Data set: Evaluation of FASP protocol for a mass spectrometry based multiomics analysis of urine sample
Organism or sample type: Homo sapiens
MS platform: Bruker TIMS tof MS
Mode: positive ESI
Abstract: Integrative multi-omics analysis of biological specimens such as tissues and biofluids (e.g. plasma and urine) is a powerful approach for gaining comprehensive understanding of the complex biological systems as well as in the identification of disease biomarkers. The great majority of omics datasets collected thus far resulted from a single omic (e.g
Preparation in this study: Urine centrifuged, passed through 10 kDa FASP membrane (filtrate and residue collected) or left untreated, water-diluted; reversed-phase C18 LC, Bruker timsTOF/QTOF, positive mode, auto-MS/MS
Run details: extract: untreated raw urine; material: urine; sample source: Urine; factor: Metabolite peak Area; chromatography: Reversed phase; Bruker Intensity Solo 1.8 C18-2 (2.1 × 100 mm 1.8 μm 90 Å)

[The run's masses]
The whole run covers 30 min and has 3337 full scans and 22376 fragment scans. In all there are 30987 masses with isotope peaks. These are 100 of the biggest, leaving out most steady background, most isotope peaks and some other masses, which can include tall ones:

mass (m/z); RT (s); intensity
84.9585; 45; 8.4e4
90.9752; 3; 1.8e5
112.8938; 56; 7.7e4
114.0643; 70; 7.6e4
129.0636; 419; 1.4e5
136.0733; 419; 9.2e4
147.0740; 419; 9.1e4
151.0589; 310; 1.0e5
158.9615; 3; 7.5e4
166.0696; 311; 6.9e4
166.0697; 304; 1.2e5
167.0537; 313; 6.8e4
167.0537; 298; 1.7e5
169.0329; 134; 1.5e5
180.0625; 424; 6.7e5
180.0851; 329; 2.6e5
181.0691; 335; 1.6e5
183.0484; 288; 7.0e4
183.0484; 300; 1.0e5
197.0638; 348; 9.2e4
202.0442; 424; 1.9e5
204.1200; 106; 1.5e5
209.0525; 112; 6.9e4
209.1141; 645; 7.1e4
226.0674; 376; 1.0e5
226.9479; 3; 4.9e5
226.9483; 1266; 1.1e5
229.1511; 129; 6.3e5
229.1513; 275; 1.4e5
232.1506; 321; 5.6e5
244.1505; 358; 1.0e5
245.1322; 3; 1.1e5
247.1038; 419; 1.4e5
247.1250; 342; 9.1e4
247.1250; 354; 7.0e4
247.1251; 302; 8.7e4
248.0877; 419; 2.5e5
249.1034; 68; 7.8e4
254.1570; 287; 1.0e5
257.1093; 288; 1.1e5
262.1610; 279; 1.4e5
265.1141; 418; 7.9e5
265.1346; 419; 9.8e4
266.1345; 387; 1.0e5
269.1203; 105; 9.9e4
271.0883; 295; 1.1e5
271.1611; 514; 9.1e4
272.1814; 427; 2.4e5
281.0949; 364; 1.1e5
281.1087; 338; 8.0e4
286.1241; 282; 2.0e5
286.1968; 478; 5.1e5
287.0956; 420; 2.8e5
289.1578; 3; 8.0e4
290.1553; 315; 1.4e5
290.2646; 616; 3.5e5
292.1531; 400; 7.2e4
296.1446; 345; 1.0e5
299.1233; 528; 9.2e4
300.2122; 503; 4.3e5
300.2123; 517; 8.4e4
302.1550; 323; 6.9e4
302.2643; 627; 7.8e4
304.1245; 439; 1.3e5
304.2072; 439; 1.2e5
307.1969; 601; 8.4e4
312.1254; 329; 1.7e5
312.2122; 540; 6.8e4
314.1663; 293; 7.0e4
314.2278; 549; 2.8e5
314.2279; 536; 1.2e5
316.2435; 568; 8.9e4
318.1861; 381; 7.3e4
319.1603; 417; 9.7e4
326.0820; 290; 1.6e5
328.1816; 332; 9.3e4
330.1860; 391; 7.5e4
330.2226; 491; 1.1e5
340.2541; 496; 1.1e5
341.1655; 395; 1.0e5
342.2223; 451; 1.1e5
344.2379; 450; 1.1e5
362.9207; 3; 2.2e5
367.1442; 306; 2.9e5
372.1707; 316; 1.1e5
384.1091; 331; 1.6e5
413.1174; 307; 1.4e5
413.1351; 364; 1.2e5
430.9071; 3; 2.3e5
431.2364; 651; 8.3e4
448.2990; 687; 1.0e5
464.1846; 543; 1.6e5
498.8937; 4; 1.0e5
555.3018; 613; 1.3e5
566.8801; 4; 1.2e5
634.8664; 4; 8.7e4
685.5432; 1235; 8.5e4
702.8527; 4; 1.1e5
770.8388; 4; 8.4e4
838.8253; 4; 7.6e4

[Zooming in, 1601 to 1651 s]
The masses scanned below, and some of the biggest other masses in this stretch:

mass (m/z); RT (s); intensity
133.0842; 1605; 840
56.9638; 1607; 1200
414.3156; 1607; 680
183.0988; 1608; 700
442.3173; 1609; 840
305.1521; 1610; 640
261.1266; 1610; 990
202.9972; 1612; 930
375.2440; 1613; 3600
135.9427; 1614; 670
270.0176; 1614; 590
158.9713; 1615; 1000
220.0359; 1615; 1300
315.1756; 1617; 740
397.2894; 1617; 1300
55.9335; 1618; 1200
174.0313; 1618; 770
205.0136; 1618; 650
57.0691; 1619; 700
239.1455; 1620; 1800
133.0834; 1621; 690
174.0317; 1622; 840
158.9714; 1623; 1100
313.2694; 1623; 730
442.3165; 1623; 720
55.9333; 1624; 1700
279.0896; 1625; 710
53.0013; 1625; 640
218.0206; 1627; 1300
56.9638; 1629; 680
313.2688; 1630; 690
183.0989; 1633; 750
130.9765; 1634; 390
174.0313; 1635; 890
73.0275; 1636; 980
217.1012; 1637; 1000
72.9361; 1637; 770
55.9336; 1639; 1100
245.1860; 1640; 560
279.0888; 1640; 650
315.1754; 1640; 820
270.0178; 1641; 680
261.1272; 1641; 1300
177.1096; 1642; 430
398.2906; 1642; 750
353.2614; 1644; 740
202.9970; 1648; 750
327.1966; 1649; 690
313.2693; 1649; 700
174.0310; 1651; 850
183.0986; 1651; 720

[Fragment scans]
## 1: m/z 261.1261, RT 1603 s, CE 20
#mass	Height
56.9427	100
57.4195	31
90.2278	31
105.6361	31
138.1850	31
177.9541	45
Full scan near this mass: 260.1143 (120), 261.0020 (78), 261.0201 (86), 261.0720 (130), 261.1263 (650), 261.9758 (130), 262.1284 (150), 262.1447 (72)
Best ion formula, uncertain: C10H22NaO6+. This ion alone may not settle the call. Some main peaks are unassigned, so the spectrum may be mixed.

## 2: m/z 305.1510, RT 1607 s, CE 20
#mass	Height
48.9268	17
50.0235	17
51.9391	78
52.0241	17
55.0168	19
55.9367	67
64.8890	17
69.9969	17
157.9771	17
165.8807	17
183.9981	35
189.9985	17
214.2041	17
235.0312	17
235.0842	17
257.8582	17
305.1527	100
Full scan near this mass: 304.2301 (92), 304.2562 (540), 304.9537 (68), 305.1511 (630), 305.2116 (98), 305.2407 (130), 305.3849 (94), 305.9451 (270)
Best ion formula, uncertain: C16H26NaO2S+. This ion alone may not settle the call. Some main peaks are unassigned, so the spectrum may be mixed. The spectrum may be mixed.

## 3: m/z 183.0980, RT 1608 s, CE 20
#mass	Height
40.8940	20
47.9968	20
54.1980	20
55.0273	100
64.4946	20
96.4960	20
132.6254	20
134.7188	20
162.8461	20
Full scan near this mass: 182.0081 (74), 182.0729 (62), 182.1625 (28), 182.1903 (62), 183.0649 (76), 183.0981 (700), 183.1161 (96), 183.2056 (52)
Likely dacarbazine, CN(C)N=Nc1[nH]cnc1C(N)=O (C6H10N6O, [M+H]+). Some main peaks are unassigned, so the spectrum may be mixed.

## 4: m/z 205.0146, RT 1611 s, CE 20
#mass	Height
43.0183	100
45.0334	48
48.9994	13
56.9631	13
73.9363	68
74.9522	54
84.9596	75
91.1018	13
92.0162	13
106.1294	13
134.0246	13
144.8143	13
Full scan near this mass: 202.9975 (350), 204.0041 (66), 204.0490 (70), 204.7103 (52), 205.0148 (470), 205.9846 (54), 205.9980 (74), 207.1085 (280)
Small ions: 45.0334 C2H5O+, 43.0183 C2H3O+.

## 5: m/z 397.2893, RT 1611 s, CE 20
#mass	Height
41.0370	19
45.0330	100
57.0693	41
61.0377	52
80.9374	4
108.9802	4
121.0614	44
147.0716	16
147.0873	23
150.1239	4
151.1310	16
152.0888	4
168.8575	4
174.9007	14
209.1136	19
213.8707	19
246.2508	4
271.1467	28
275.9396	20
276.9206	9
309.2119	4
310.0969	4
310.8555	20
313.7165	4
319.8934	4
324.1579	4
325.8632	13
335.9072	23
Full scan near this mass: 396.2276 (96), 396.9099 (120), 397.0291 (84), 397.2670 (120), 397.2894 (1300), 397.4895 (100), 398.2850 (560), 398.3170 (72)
Best ion formula, uncertain: C23H41O5+. This scan alone may not settle the call. Some main peaks are unassigned, so the spectrum may be mixed.

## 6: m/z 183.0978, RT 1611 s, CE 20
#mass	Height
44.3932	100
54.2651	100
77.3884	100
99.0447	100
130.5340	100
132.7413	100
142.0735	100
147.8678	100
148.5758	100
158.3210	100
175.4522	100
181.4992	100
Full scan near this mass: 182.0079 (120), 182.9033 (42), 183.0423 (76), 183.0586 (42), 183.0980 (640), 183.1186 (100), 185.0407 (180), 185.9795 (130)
Best ion formula, uncertain: C6H11N6O+. This scan alone may not settle the call. Some main peaks are unassigned, so the spectrum may be mixed.

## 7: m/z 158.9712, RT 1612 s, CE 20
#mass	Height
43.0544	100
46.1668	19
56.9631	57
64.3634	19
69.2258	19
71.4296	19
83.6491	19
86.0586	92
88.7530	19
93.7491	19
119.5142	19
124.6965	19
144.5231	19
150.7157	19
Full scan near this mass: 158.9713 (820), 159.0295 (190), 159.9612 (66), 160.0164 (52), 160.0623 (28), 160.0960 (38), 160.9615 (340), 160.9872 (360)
Likely inorganic or metal-containing ion. This scan alone may not settle the call.

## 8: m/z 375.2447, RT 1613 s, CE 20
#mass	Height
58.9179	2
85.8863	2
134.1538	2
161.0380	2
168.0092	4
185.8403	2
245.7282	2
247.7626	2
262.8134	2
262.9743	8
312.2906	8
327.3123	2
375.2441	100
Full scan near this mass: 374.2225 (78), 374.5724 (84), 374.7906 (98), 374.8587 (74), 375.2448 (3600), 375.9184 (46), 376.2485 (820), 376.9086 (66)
Best ion formula, uncertain: C21H36NaO4+. This ion alone may not settle the call.

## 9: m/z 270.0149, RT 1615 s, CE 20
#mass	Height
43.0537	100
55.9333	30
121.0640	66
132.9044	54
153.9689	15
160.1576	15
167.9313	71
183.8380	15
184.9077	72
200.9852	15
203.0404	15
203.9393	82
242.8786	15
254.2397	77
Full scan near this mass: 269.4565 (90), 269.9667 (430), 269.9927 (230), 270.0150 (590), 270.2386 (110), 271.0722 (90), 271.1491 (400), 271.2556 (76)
Likely inorganic or metal-containing ion. The spectrum may be mixed.

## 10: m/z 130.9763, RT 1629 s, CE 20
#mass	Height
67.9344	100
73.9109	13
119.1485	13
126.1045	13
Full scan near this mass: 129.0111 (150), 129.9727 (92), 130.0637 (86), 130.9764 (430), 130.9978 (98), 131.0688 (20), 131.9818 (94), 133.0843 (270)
Likely inorganic or metal-containing ion.

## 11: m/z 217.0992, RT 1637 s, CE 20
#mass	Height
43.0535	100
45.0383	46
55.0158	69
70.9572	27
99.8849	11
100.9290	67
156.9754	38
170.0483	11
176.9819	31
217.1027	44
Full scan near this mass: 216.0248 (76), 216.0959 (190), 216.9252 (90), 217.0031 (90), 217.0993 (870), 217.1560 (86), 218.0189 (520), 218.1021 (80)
Small ions: 55.0158 C3H3O+, 43.0535 C3H7+.

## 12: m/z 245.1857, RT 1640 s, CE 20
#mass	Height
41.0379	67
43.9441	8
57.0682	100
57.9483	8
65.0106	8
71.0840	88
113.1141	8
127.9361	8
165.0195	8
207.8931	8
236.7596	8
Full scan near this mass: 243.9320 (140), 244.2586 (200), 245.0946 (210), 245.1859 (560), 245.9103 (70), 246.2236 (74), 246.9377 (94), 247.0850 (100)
Candidate ion formulas, none certain: C17H25O+ 0.25; C12H25N2O3+ 0.16. Small ions: 71.0840 C5H11+, 57.0682 C4H9+, 41.0379 C3H5+.

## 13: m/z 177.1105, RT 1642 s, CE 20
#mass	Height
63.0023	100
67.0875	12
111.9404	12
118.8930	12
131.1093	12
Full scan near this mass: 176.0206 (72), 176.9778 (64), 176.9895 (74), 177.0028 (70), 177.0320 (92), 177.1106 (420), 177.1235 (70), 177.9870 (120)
Best ion formula, uncertain: C8H17O4+. Some main peaks are unassigned, so the spectrum may be mixed.

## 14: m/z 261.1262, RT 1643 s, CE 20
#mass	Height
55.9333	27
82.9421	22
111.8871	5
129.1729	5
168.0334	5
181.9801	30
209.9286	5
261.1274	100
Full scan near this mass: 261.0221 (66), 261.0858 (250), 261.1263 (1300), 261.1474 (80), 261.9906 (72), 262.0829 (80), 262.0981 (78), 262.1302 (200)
Best ion formula, uncertain: C10H22NaO6+. This ion alone may not settle the call.

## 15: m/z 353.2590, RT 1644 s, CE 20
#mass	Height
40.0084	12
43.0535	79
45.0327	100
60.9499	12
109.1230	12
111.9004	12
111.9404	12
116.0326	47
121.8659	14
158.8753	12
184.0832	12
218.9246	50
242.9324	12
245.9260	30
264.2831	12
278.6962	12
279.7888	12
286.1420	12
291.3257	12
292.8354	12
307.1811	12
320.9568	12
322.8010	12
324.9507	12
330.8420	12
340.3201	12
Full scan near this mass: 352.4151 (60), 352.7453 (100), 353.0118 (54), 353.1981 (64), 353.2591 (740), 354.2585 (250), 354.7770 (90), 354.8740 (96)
Small ions: 116.0326 C4H6NO3+, 45.0327 C2H5O+, 43.0535 C3H7+.

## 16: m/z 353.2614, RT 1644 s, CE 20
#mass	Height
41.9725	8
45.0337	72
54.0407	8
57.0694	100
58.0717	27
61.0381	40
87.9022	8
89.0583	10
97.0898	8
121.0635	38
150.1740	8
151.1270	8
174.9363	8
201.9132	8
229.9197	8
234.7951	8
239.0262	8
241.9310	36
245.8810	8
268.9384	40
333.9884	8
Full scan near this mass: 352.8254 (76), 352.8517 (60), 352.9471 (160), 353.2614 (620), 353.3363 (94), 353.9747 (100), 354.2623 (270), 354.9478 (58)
Small ions: 89.0583 C4H9O2+, 57.0694 C4H9+, 45.0337 C2H5O+.

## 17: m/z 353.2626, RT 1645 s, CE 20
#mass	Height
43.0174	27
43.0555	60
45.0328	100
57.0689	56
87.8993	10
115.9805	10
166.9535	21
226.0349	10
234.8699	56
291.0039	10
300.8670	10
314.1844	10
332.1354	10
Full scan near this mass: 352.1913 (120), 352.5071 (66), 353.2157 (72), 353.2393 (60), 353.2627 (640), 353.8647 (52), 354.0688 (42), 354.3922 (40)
Candidate ion formulas, none certain: C21H37O4+ 0.18. Small ions: 57.0689 C4H9+, 45.0328 C2H5O+, 43.0555 C3H7+, 43.0174 C2H3O+.

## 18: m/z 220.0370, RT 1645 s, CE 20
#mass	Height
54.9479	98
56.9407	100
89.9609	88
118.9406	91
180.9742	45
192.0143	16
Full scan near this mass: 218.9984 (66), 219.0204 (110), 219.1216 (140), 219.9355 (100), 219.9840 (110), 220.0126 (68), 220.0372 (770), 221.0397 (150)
Likely inorganic or metal-containing ion.

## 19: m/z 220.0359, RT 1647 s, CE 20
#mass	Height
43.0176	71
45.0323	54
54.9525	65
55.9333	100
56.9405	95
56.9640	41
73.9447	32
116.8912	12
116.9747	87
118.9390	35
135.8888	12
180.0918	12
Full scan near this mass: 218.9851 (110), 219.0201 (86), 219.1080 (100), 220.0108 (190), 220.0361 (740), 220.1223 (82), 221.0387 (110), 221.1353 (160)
Likely inorganic or metal-containing ion.

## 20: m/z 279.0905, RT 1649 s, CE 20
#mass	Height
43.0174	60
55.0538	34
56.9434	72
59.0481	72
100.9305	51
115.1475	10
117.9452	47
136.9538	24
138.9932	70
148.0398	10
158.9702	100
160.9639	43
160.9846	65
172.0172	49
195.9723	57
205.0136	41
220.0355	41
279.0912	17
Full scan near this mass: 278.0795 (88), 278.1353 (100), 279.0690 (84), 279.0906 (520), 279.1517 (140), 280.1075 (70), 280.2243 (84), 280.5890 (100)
Small ions: 59.0481 C3H7O+, 55.0538 C4H7+, 43.0174 C2H3O+.

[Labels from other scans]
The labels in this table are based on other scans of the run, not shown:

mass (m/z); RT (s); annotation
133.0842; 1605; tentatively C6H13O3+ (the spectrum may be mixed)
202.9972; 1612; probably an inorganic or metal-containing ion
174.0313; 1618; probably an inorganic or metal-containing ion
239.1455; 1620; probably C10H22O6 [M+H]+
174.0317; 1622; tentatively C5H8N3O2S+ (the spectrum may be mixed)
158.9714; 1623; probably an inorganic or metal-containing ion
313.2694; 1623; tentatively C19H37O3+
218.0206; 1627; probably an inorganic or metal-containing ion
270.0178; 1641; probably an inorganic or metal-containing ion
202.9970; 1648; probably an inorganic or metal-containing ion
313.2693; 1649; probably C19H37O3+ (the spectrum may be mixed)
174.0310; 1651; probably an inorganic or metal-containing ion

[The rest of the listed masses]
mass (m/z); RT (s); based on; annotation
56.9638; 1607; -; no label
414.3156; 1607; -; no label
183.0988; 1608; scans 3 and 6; likely dacarbazine, C6H10N6O [M+H]+ (the spectrum may be mixed)
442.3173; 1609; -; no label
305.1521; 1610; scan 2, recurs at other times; tentatively C16H26NaO2S+ (the spectrum may be mixed) (perhaps background, or a peak's tail)
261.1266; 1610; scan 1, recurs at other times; tentatively C10H22NaO6+ (the spectrum may be mixed) (perhaps background, or a peak's tail)
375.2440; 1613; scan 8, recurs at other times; tentatively C21H36NaO4+ (perhaps background, or a peak's tail)
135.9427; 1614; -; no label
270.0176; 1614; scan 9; probably an inorganic or metal-containing ion
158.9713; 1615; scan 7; probably an inorganic or metal-containing ion
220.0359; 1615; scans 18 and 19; probably an inorganic or metal-containing ion
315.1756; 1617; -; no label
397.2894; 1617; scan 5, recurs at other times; tentatively C23H41O5+ (the spectrum may be mixed) (perhaps background, or a peak's tail)
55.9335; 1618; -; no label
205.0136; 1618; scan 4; no label
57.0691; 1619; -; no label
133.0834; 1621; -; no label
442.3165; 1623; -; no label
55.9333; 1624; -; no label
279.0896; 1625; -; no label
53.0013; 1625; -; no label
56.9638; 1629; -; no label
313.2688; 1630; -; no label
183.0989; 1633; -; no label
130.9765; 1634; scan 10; probably an inorganic or metal-containing ion
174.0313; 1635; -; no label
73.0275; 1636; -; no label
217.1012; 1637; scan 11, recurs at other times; no label (perhaps background, or a peak's tail)
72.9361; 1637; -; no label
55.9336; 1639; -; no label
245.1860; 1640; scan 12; no label
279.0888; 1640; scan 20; no label
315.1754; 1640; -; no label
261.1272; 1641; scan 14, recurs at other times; tentatively C10H22NaO6+ (perhaps background, or a peak's tail)
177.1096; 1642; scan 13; tentatively C8H17O4+ (the spectrum may be mixed)
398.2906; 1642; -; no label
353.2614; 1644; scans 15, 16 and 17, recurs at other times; no label (perhaps background, or a peak's tail)
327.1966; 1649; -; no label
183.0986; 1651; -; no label